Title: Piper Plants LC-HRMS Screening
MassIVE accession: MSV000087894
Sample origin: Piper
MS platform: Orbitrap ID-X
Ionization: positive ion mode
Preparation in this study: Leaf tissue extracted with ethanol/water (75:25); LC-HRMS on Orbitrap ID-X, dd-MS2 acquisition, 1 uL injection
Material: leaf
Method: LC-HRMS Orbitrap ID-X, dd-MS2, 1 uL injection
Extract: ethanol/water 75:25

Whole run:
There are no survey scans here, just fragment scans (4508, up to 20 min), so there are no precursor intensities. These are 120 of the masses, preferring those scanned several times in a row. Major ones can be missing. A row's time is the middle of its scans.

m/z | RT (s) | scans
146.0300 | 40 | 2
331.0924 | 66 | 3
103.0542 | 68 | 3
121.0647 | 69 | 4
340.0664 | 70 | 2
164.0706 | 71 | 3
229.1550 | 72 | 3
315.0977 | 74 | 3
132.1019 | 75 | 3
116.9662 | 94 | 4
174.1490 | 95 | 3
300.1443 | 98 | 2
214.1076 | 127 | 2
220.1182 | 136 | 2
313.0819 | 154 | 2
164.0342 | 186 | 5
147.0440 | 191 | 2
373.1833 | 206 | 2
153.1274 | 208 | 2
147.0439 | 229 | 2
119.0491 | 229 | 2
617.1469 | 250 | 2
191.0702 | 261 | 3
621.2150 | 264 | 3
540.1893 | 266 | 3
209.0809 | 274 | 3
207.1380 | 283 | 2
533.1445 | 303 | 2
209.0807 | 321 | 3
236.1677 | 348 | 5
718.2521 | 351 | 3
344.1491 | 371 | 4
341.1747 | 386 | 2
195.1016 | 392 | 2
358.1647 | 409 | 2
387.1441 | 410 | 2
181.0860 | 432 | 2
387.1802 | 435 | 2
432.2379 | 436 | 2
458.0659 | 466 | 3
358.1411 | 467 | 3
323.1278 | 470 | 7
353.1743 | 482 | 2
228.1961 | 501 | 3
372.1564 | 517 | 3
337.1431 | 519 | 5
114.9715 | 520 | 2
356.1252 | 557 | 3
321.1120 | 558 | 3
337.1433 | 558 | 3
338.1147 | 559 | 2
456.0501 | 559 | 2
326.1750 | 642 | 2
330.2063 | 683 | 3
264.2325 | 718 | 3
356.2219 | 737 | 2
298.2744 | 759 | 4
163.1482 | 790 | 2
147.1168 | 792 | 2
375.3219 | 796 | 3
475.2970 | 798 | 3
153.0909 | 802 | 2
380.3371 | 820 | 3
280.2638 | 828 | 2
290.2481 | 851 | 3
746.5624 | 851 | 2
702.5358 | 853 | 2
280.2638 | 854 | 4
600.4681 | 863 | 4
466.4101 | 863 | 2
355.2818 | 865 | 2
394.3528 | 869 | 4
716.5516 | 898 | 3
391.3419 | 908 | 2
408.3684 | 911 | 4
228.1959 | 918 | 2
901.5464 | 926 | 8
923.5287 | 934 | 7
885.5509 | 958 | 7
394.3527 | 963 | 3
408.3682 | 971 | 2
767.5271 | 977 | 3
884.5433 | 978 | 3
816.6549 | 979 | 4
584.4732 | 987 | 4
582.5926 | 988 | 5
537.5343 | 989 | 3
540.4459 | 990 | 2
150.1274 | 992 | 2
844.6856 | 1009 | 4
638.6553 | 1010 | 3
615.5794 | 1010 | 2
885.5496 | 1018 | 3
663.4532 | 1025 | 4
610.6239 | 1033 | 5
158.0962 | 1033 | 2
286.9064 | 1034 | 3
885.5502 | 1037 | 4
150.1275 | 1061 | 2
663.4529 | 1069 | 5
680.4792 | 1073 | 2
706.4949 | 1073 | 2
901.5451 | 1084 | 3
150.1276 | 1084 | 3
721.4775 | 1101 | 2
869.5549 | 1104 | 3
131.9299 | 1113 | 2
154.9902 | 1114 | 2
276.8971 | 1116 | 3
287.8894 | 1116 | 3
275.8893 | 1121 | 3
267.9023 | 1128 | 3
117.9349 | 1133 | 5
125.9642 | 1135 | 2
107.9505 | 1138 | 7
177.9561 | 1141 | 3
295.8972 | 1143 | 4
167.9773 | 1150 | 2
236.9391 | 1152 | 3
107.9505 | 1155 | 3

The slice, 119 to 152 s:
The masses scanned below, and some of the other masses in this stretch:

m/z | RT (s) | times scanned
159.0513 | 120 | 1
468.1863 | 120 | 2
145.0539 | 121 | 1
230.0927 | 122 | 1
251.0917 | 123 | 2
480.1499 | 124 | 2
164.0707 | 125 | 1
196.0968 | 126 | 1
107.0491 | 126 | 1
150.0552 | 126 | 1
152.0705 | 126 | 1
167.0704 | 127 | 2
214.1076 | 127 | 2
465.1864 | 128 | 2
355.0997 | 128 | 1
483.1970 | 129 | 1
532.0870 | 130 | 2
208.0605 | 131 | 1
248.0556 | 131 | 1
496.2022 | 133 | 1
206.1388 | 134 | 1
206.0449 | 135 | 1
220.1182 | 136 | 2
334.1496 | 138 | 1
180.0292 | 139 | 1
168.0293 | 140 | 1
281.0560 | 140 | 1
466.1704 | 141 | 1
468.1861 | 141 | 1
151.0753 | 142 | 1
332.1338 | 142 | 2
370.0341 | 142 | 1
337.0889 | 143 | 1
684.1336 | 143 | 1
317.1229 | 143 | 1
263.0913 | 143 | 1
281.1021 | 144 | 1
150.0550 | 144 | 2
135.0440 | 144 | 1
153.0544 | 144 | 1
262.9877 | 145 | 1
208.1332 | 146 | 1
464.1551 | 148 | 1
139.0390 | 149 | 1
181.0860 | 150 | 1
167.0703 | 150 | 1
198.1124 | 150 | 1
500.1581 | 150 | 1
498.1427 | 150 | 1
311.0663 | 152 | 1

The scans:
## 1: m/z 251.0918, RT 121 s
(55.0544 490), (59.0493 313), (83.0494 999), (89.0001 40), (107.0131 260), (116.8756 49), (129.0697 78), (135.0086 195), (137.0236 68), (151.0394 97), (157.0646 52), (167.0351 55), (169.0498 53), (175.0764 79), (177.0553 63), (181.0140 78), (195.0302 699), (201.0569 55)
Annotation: Likely formula C13H14O5 ([M+H]+, ion C13H15O5+). Confidence 0.95.
Assigned peaks:
- m/z 177.0553 C10H9O3+ (loss of C3H6O2)
- m/z 169.0498 C8H9O4+ (loss of C5H6O)
- m/z 157.0646 C11H9O+ (loss of C2H6O4)
- m/z 151.0394 C8H7O3+
- m/z 137.0236 C7H5O3+
- m/z 129.0697 C10H9+
- m/z 83.0494 C5H7O+
- m/z 59.0493 C3H7O+
- m/z 55.0544 C4H7+
Chance of each structure for C13H14O5 [M+H]+:
- Cyclolanceaefolic acid methyl ester, COC(=O)c1cc(O)c2c(c1)C(=O)CC(C)(C)O2, p=0.17
- lanceaefolic acid methyl ester, COC(=O)c1cc(O)c(O)c(C(=O)C=C(C)C)c1, p=0.09
- COC(=O)c1cc(O)cc2c1C(=O)CC(C)(C)O2, p=0.08
- none of these, p=0.66

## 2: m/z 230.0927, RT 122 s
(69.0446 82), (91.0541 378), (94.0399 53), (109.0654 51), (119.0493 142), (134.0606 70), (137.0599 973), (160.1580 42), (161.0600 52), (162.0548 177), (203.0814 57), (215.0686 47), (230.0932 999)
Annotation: Formula C12H11N3O2 ([M+H]+), rings plus double bonds: 9. No structure assigned.
Assigned peaks:
- m/z 230.0932 precursor
- m/z 203.0814 C11H11N2O2+ (loss of HCN)
- m/z 162.0548 C9H8NO2+ (loss of C3H4N2)
- m/z 161.0600 C10H9O2+ (loss of C2H3N3)
- m/z 137.0599 C8H9O2+ (loss of C4H3N3)
- m/z 134.0606 C8H8NO+ (loss of C4H4N2O)
- m/z 119.0493 C8H7O+
- m/z 109.0654 C7H9O+
- m/z 94.0399 C4H4N3+
- m/z 91.0541 C7H7+
- m/z 69.0446 C3H5N2+

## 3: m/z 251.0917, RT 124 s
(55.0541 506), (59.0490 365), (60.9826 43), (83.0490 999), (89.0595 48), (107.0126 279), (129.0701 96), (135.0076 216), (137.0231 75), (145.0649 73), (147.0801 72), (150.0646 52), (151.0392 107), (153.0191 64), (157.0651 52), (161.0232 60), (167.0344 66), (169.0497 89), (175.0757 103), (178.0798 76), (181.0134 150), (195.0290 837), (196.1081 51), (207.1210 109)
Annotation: Likely formula C13H14O5 ([M+H]+, ion C13H15O5+). Confidence 0.94.
Assigned peaks:
- m/z 195.0290 C9H7O5+ (loss of C4H8)
- m/z 181.0134 C8H5O5+ (loss of C5H10)
- m/z 175.0757 C11H11O2+ (loss of C2H4O3)
- m/z 169.0497 C8H9O4+ (loss of C5H6O)
- m/z 167.0344 C8H7O4+ (loss of C5H8O)
- m/z 161.0232 C9H5O3+ (loss of C4H10O2)
- m/z 157.0651 C11H9O+ (loss of C2H6O4)
- m/z 151.0392 C8H7O3+
- m/z 147.0801 C10H11O+
- m/z 145.0649 C10H9O+
- m/z 137.0231 C7H5O3+
- m/z 129.0701 C10H9+
- m/z 89.0595 C4H9O2+
- m/z 83.0490 C5H7O+
- m/z 59.0490 C3H7O+
- m/z 55.0541 C4H7+
Chance of each structure for C13H14O5 [M+H]+:
- Cyclolanceaefolic acid methyl ester, COC(=O)c1cc(O)c2c(c1)C(=O)CC(C)(C)O2, p=0.17
- lanceaefolic acid methyl ester, COC(=O)c1cc(O)c(O)c(C(=O)C=C(C)C)c1, p=0.09
- COC(=O)c1cc(O)cc2c1C(=O)CC(C)(C)O2, p=0.08
- none of these, p=0.66

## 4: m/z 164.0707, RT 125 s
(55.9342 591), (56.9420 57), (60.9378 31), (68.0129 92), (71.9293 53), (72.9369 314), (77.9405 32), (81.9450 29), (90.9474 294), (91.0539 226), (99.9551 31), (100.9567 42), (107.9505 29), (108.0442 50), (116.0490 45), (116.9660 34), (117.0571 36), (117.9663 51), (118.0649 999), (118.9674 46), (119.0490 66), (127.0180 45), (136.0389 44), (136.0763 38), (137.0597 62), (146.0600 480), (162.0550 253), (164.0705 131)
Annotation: Ion formula C9H10NO2+; adduct and structure open. Confidence 1.00.
Assigned peaks:
- m/z 164.0705 precursor
- m/z 146.0600 C9H8NO+ (loss of H2O)
- m/z 137.0597 C8H9O2+ (loss of HCN)
- m/z 136.0389 C7H6NO2+ (loss of C2H4)
- m/z 119.0490 C8H7O+ (loss of CH3NO)
- m/z 118.0649 C8H8N+ (loss of CH2O2)
- m/z 116.0490 C8H6N+ (loss of CH4O2)
- m/z 108.0442 C6H6NO+ (loss of C3H4O)
- m/z 91.0539 C7H7+ (loss of C2H3NO2)
- m/z 68.0129 C3H2NO+ (loss of C6H8O)
Chance of each structure for C9H9NO2 [M+H]+:
- 3,4-dihydroisoquinoline-6,7-diol, Oc1cc2c(cc1O)CCN=C2, p=0.15
- 3,4-dihydroisoquinoline-7,8-diol, Oc1ccc2c(c1O)C=NCC2, p=0.07
- none of these, p=0.78

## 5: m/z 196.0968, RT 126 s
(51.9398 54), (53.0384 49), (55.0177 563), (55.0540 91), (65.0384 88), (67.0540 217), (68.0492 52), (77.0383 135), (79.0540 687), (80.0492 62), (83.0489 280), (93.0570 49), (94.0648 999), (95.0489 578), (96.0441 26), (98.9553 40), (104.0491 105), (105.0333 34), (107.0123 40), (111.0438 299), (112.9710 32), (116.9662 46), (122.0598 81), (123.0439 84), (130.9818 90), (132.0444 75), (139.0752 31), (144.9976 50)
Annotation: Likely formula C10H13NO3 ([M+H]+, ion C10H14NO3+). Confidence 0.92.
Assigned peaks:
- m/z 132.0444 C8H6NO+
- m/z 123.0439 C7H7O2+ (loss of C3H7NO)
- m/z 122.0598 C7H8NO+ (loss of C3H6O2)
- m/z 111.0438 C6H7O2+ (loss of C4H7NO)
- m/z 104.0491 C7H6N+ (loss of C3H8O3)
- m/z 95.0489 C6H7O+
- m/z 94.0648 C6H8N+
- m/z 83.0489 C5H7O+
- m/z 80.0492 C5H6N+
- m/z 79.0540 C6H7+
- m/z 77.0383 C6H5+
- m/z 68.0492 C4H6N+
- m/z 67.0540 C5H7+
- m/z 65.0384 C5H5+
- m/z 55.0540 C4H7+
- m/z 55.0177 C3H3O+
- m/z 53.0384 C4H5+

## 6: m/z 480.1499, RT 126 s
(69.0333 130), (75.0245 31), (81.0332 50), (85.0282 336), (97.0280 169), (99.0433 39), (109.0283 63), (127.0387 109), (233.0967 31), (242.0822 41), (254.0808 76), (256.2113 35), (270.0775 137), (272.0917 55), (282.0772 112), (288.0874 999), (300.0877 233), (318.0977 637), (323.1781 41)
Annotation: Likely formula C22H25NO11 ([M+H]+, ion C22H26NO11+).

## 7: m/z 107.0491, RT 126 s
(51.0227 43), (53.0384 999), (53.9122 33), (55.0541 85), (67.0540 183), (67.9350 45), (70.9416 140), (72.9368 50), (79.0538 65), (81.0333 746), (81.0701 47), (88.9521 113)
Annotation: Ion formula C7H7O+; adduct and structure open. Confidence 0.98.
Assigned peaks:
- m/z 81.0333 C5H5O+ (loss of C2H2)
- m/z 79.0538 C6H7+ (loss of CO)
- m/z 53.0384 C4H5+ (loss of C3H2O)
- m/z 51.0227 C4H3+ (loss of C3H4O)

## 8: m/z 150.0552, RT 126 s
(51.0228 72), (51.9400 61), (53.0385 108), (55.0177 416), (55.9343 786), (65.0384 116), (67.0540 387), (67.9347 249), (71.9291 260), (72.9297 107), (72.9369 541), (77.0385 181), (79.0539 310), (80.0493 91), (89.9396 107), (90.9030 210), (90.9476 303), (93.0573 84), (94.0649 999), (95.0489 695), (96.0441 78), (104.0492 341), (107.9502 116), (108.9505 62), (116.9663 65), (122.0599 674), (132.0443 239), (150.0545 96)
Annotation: Ion formula C8H8NO2+; adduct and structure open. Confidence 1.00.
Assigned peaks:
- m/z 150.0545 precursor
- m/z 132.0443 C8H6NO+ (loss of H2O)
- m/z 122.0599 C7H8NO+ (loss of CO)
- m/z 104.0492 C7H6N+ (loss of CH2O2)
- m/z 96.0441 C5H6NO+ (loss of C3H2O)
- m/z 95.0489 C6H7O+ (loss of C2HNO)
- m/z 94.0649 C6H8N+ (loss of C2O2)
- m/z 80.0493 C5H6N+ (loss of C3H2O2)
- m/z 79.0539 C6H7+ (loss of C2HNO2)
- m/z 77.0385 C6H5+ (loss of C2H3NO2)
- m/z 67.0540 C5H7+ (loss of C3HNO2)
- m/z 65.0384 C5H5+ (loss of C3H3NO2)
- m/z 55.0177 C3H3O+ (loss of C5H5NO)
- m/z 53.0385 C4H5+ (loss of C4H3NO2)
- m/z 51.0228 C4H3+ (loss of C4H5NO2)

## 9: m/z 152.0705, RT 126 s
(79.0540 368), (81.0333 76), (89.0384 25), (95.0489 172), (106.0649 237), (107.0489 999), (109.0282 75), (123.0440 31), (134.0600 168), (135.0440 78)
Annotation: Ion formula C8H10NO2+; adduct and structure open. Confidence 1.00. Class: Phenols.
Assigned peaks:
- m/z 135.0440 C8H7O2+ (loss of NH3)
- m/z 134.0600 C8H8NO+ (loss of H2O)
- m/z 109.0282 C6H5O2+ (loss of C2H5N)
- m/z 107.0489 C7H7O+ (loss of CH3NO)
- m/z 106.0649 C7H8N+ (loss of CH2O2)
- m/z 95.0489 C6H7O+ (loss of C2H3NO)
- m/z 81.0333 C5H5O+ (loss of C3H5NO)
- m/z 79.0540 C6H7+ (loss of C2H3NO2)
Chance of each structure for C8H11NO3 [M+H-H2O]+:
- Norepinephrine, NCC(O)c1ccc(O)c(O)c1, p=0.42
- 2-(2-amino-1-hydroxyethyl)benzene-1,4-diol, NCC(O)c1cc(O)ccc1O, p=0.03
- none of these, p=0.55

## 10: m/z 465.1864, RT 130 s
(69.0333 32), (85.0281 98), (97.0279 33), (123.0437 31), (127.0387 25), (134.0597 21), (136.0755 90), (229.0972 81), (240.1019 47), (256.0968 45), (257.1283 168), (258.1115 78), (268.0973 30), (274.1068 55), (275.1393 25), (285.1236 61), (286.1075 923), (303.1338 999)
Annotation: Losses from the precursor: C6H10O5 to 303.1338. Ranked ion formulas (unconfirmed): C22H29N2O9+, score 0.66. Top candidate: [M+H]+ of C22H28N2O9. Under C22H29N2O9+: assigned ions: 303.1338 C16H19N2O4+, 286.1075 C16H16NO4+, 285.1236 C16H17N2O3+, 274.1068 C15H16NO4+, 258.1115 C15H16NO3+, 257.1283 C15H17N2O2+, 256.0968 C15H14NO3+, 240.1019 C15H14NO2+, 229.0972 C13H13N2O2+, 136.0755 C8H10NO+, 85.0281 C4H5O2+. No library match.

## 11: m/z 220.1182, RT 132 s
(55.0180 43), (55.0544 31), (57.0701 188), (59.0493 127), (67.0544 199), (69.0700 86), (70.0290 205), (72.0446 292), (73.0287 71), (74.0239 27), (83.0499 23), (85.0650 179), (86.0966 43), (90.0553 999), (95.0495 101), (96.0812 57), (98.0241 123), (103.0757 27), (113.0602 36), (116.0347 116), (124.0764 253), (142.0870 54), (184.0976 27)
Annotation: pantothenic acid, C9H17NO5, [M+H]+, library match (level 2). SMILES CC(C)(CO)C(O)C(=O)NCCC(=O)O. Belongs to Organooxygen compounds.
Assigned peaks:
- m/z 142.0870 C7H12NO2+ (loss of C2H6O3)
- m/z 124.0764 C7H10NO+
- m/z 116.0347 C4H6NO3+ (*C(=O)NCCC(=O)O)
- m/z 113.0602 C6H9O2+
- m/z 103.0757 C5H11O2+ (*C(O)C(C)(C)CO)
- m/z 98.0241 C4H4NO2+
- m/z 96.0812 C6H10N+
- m/z 95.0495 C6H7O+
- m/z 90.0553 C3H8NO2+
- m/z 86.0966 C5H12N+
- m/z 85.0650 C5H9O+
- m/z 83.0499 C5H7O+
- m/z 74.0239 C2H4NO2+
- m/z 73.0287 C3H5O2+
- m/z 72.0446 C3H6NO+
- m/z 70.0290 C3H4NO+
- m/z 69.0700 C5H9+
- m/z 67.0544 C5H7+
- m/z 59.0493 C3H7O+
- m/z 57.0701 C4H9+
- m/z 55.0544 C4H7+
- m/z 55.0180 C3H3O+

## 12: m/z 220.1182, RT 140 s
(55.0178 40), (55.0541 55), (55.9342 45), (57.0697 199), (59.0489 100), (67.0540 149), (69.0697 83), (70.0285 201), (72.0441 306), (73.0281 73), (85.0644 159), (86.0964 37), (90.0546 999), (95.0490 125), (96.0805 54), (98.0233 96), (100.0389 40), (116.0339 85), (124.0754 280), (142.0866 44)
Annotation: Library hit: pantothenic acid; C9H17NO5; [M+H]+; CC(C)(CO)C(O)C(=O)NCCC(=O)O. Belongs to Organooxygen compounds.
Assigned peaks:
- m/z 142.0866 C7H12NO2+ (loss of C2H6O3)
- m/z 124.0754 C7H10NO+
- m/z 116.0339 C4H6NO3+ (*C(=O)NCCC(=O)O)
- m/z 100.0389 C4H6NO2+
- m/z 98.0233 C4H4NO2+
- m/z 96.0805 C6H10N+
- m/z 95.0490 C6H7O+
- m/z 90.0546 C3H8NO2+
- m/z 86.0964 C5H12N+
- m/z 85.0644 C5H9O+
- m/z 73.0281 C3H5O2+
- m/z 72.0441 C3H6NO+
- m/z 70.0285 C3H4NO+
- m/z 69.0697 C5H9+
- m/z 67.0540 C5H7+
- m/z 59.0489 C3H7O+
- m/z 57.0697 C4H9+
- m/z 55.0541 C4H7+
- m/z 55.0178 C3H3O+

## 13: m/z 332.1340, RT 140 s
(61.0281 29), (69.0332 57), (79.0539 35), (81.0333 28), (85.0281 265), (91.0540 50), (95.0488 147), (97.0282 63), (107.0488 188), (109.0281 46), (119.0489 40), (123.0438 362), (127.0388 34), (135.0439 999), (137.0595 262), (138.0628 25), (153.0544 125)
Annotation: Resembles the [M+NH4]+ spectrum of 3-[4-[(2S,3R,4S,5S,6R)-3,4,5-trihydroxy-6-(hydroxymethyl)oxan-2-yl]oxyphenyl]prop-2-enoic acid (O=C(O)C=Cc1ccc(OC2OC(CO)C(O)C(O)C2O)cc1, m/z 344.1340); the precursor differs by -C. That gives C14H18O8 ([M+NH4]+). The scaffold is a hypothesis.
Assigned peaks:
- m/z 135.0439 C8H7O2+
- m/z 127.0388 C6H7O3+
- m/z 123.0438 C7H7O2+
- m/z 119.0489 C8H7O+
- m/z 109.0281 C6H5O2+
- m/z 107.0488 C7H7O+
- m/z 97.0282 C5H5O2+
- m/z 95.0488 C6H7O+
- m/z 91.0540 C7H7+
- m/z 85.0281 C4H5O2+
- m/z 81.0333 C5H5O+
- m/z 79.0539 C6H7+
- m/z 69.0332 C4H5O+
- m/z 61.0281 C2H5O2+

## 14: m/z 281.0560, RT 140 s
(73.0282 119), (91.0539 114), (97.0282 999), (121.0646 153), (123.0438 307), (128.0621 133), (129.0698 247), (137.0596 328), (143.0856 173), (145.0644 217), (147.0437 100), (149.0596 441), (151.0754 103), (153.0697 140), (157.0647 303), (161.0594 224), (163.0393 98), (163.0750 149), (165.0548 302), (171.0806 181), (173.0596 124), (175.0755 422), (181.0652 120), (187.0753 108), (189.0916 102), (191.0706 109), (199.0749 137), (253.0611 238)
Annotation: Losses from the precursor: CO to 253.0611. By mass alone: 151.0754 C9H11O2+, 143.0856 C11H11+, 129.0698 C10H9+, 123.0438 C7H7O2+, 121.0646 C8H9O+, 97.0282 C5H5O2+, 91.0539 C7H7+, 73.0282 C3H5O2+. No confident formula. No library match.

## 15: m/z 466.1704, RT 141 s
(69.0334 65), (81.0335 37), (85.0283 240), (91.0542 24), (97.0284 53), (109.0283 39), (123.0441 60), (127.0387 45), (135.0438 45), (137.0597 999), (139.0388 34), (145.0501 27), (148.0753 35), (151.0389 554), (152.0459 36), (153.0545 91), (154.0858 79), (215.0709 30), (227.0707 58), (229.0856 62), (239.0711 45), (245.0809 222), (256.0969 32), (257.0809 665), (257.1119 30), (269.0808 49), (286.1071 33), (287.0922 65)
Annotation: Ion formula probably C22H28NO10+. Confidence 0.59.
Assigned peaks:
- m/z 269.0808 C16H13O4+
- m/z 257.0809 C15H13O4+
- m/z 245.0809 C14H13O4+
- m/z 229.0856 C14H13O3+
- m/z 227.0707 C14H11O3+
- m/z 154.0858 C8H12NO2+
- m/z 153.0545 C8H9O3+
- m/z 151.0389 C8H7O3+
- m/z 137.0597 C8H9O2+
- m/z 135.0438 C8H7O2+
- m/z 127.0387 C6H7O3+
- m/z 123.0441 C7H7O2+
- m/z 97.0284 C5H5O2+
- m/z 85.0283 C4H5O2+
- m/z 69.0334 C4H5O+

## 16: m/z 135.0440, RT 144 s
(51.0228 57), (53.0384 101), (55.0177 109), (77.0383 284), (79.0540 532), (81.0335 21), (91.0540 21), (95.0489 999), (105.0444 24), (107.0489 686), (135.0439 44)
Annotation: Ion formula C8H7O2+; adduct and structure open. Confidence 1.00.
Assigned peaks:
- m/z 135.0439 precursor
- m/z 107.0489 C7H7O+ (loss of CO)
- m/z 79.0540 C6H7+ (loss of C2O2)
- m/z 77.0383 C6H5+ (loss of C2H2O2)
- m/z 55.0177 C3H3O+ (loss of C5H4O)
- m/z 53.0384 C4H5+ (loss of C4H2O2)
- m/z 51.0228 C4H3+ (loss of C4H4O2)

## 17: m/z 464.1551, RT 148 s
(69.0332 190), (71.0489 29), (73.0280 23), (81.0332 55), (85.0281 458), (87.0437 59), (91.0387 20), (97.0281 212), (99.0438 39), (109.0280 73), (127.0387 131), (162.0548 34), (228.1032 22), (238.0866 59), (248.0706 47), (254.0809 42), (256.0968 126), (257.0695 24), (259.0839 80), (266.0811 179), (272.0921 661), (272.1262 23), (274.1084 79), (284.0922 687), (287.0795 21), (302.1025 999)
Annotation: Ion formula C22H26NO10+; adduct and structure open. Confidence 1.00.
Assigned peaks:
- m/z 302.1025 C16H16NO5+
- m/z 284.0922 C16H14NO4+
- m/z 272.0921 C15H14NO4+
- m/z 266.0811 C16H12NO3+
- m/z 256.0968 C15H14NO3+
- m/z 254.0809 C15H12NO3+
- m/z 248.0706 C16H10NO2+
- m/z 238.0866 C15H12NO2+
- m/z 127.0387 C6H7O3+
- m/z 109.0280 C6H5O2+
- m/z 97.0281 C5H5O2+
- m/z 87.0437 C4H7O2+
- m/z 85.0281 C4H5O2+
- m/z 81.0332 C5H5O+
- m/z 69.0332 C4H5O+

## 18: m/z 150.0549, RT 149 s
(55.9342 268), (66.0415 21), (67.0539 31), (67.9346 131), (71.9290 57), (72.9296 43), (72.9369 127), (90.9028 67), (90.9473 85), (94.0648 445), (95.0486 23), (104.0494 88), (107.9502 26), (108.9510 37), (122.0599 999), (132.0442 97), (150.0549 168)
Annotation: Ion formula C8H8NO2+; adduct and structure open. Confidence 1.00.
Assigned peaks:
- m/z 150.0549 precursor
- m/z 132.0442 C8H6NO+ (loss of H2O)
- m/z 122.0599 C7H8NO+ (loss of CO)
- m/z 104.0494 C7H6N+ (loss of CH2O2)
- m/z 94.0648 C6H8N+ (loss of C2O2)

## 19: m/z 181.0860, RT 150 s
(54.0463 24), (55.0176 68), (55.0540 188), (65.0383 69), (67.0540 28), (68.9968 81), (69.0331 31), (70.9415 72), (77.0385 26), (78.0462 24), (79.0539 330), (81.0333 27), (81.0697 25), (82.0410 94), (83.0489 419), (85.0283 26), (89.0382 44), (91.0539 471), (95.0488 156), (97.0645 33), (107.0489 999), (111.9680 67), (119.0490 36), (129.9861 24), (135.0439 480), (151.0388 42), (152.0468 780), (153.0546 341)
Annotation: Likely formula C10H12O3 ([M+H]+, ion C10H13O3+). Confidence 0.95.
Assigned peaks:
- m/z 153.0546 C8H9O3+ (loss of C2H4)
- m/z 152.0468 C8H8O3+•
- m/z 151.0388 C8H7O3+ (loss of C2H6)
- m/z 135.0439 C8H7O2+ (loss of C2H6O)
- m/z 107.0489 C7H7O+ (loss of C3H6O2)
- m/z 95.0488 C6H7O+ (loss of C4H6O2)
- m/z 91.0539 C7H7+ (loss of C3H6O3)
- m/z 89.0382 C7H5+ (loss of C3H8O3)
- m/z 83.0489 C5H7O+ (loss of C5H6O2)
- m/z 79.0539 C6H7+
- m/z 68.9968 C3HO2+
- m/z 65.0383 C5H5+
- m/z 55.0540 C4H7+
- m/z 55.0176 C3H3O+

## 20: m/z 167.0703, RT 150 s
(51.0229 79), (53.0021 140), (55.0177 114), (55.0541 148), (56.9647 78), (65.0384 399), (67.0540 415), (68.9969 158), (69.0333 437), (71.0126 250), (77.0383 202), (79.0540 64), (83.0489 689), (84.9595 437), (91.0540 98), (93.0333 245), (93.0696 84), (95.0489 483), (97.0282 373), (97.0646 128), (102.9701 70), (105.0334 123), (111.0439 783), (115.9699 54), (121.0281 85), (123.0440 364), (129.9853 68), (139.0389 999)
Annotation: Likely formula C9H10O3 ([M+H]+, ion C9H11O3+). Confidence 0.91.
Assigned peaks:
- m/z 139.0389 C7H7O3+ (loss of C2H4)
- m/z 123.0440 C7H7O2+ (loss of C2H4O)
- m/z 121.0281 C7H5O2+ (loss of C2H6O)
- m/z 111.0439 C6H7O2+ (loss of C3H4O)
- m/z 105.0334 C7H5O+ (loss of C2H6O2)
- m/z 97.0646 C6H9O+ (loss of C3H2O2)
- m/z 97.0282 C5H5O2+ (loss of C4H6O)
- m/z 95.0489 C6H7O+ (loss of C3H4O2)
- m/z 93.0696 C7H9+ (loss of C2H2O3)
- m/z 93.0333 C6H5O+ (loss of C3H6O2)
- m/z 91.0540 C7H7+ (loss of C2H4O3)
- m/z 83.0489 C5H7O+ (loss of C4H4O2)
- m/z 79.0540 C6H7+ (loss of C3H4O3)
- m/z 77.0383 C6H5+ (loss of C3H6O3)
- m/z 71.0126 C3H3O2+ (loss of C6H8O)
- m/z 69.0333 C4H5O+ (loss of C5H6O2)
- m/z 68.9969 C3HO2+ (loss of C6H10O)
- m/z 67.0540 C5H7+
- m/z 65.0384 C5H5+
- m/z 55.0541 C4H7+
- m/z 55.0177 C3H3O+
- m/z 53.0021 C3HO+
- m/z 51.0229 C4H3+

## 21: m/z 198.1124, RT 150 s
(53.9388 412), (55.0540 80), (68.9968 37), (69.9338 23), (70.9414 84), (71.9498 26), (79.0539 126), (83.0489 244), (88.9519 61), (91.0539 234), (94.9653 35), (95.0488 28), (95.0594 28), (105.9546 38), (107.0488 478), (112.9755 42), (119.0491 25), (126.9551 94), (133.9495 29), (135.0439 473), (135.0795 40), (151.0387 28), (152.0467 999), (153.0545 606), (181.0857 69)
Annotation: Appears at about the same time as scan 19, and the two masses fit one molecule, C10H12O3, as [M+H]+ there and [M+NH4]+ here. That would make the ion C10H16NO3+.
Assigned peaks:
- m/z 181.0857 C10H13O3+ (loss of NH3)
- m/z 153.0545 C8H9O3+ (loss of C2H7N)
- m/z 152.0467 C8H8O3+•
- m/z 135.0795 C9H11O+ (loss of CH5NO2)
- m/z 135.0439 C8H7O2+
- m/z 107.0488 C7H7O+ (loss of C3H9NO2)
- m/z 91.0539 C7H7+
- m/z 83.0489 C5H7O+
- m/z 79.0539 C6H7+
- m/z 55.0540 C4H7+

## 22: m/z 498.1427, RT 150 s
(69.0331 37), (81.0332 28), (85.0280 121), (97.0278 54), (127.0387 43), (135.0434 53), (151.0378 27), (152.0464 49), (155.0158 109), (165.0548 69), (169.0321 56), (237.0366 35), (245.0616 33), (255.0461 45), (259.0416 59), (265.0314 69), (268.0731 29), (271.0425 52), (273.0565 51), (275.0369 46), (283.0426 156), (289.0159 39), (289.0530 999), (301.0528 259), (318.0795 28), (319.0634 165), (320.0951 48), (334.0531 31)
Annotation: By mass alone: 85.0280 C4H5O2+. Ranked ion formulas (unconfirmed): C22H28NO10S+, score 0.40. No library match.

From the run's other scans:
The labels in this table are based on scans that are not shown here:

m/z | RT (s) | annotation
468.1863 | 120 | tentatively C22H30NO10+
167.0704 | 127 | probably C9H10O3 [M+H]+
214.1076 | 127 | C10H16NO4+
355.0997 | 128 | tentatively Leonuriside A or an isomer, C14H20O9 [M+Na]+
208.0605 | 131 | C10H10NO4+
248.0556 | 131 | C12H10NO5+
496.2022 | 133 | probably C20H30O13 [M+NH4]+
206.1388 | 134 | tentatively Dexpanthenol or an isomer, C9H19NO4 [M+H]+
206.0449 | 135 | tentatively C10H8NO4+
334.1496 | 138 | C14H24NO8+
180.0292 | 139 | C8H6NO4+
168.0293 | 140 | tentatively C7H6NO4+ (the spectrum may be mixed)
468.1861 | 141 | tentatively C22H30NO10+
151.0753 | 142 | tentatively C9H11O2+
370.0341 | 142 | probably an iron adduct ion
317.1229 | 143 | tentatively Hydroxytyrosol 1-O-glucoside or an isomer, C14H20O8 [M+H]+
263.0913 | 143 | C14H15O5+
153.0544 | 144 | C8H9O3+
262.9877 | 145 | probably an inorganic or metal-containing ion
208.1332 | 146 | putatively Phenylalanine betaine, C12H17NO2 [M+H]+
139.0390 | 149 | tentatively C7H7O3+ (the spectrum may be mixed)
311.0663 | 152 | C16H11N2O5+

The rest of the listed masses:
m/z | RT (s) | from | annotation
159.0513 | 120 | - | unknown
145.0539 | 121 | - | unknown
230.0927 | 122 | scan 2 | probably C12H11N3O2 [M+H]+
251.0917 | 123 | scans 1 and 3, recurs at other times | probably C13H14O5 [M+H]+ (perhaps background, or a peak's tail)
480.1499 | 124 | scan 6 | probably C22H25NO11 [M+H]+
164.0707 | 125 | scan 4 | C9H10NO2+
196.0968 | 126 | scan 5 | probably C10H13NO3 [M+H]+
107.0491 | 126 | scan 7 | C7H7O+
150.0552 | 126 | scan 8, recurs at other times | C8H8NO2+ (perhaps background, or a peak's tail)
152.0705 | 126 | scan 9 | C8H10NO2+
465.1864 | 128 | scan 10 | unknown
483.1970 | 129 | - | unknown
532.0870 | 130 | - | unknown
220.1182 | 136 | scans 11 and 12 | putatively pantothenic acid, C9H17NO5 [M+H]+
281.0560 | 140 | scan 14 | unknown
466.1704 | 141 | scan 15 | tentatively C22H28NO10+
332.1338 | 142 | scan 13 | probably C14H18O8 [M+NH4]+
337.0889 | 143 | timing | probably [M+Na]+ of the molecule that gives 332.1338 (C14H18O8)
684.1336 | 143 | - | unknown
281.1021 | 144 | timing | probably [M+H-2H2O]+ of the molecule that gives 317.1229 (tentatively Hydroxytyrosol 1-O-glucoside or an isomer)
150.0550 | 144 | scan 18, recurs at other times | C8H8NO2+ (perhaps background, or a peak's tail)
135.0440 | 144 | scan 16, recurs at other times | C8H7O2+ (perhaps background, or a peak's tail)
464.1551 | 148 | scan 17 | C22H26NO10+
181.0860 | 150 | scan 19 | probably C10H12O3 [M+H]+
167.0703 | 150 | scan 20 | probably C9H10O3 [M+H]+
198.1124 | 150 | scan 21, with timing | probably [M+NH4]+ of the molecule that gives 181.0860 (C10H12O3)
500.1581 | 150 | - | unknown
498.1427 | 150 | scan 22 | unknown

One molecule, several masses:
- At 142 s, 2 masses probably come from one molecule, C14H18O8: 332.1338 [M+NH4]+ and 337.0889 [M+Na]+.
- At 143 s, 2 masses probably come from one molecule, tentatively Hydroxytyrosol 1-O-glucoside or an isomer (C14H20O8): 317.1229 [M+H]+ and 281.1021 [M+H-2H2O]+.
- At 150 s, 2 masses probably come from one molecule, C10H12O3: 181.0860 [M+H]+ and 198.1124 [M+NH4]+.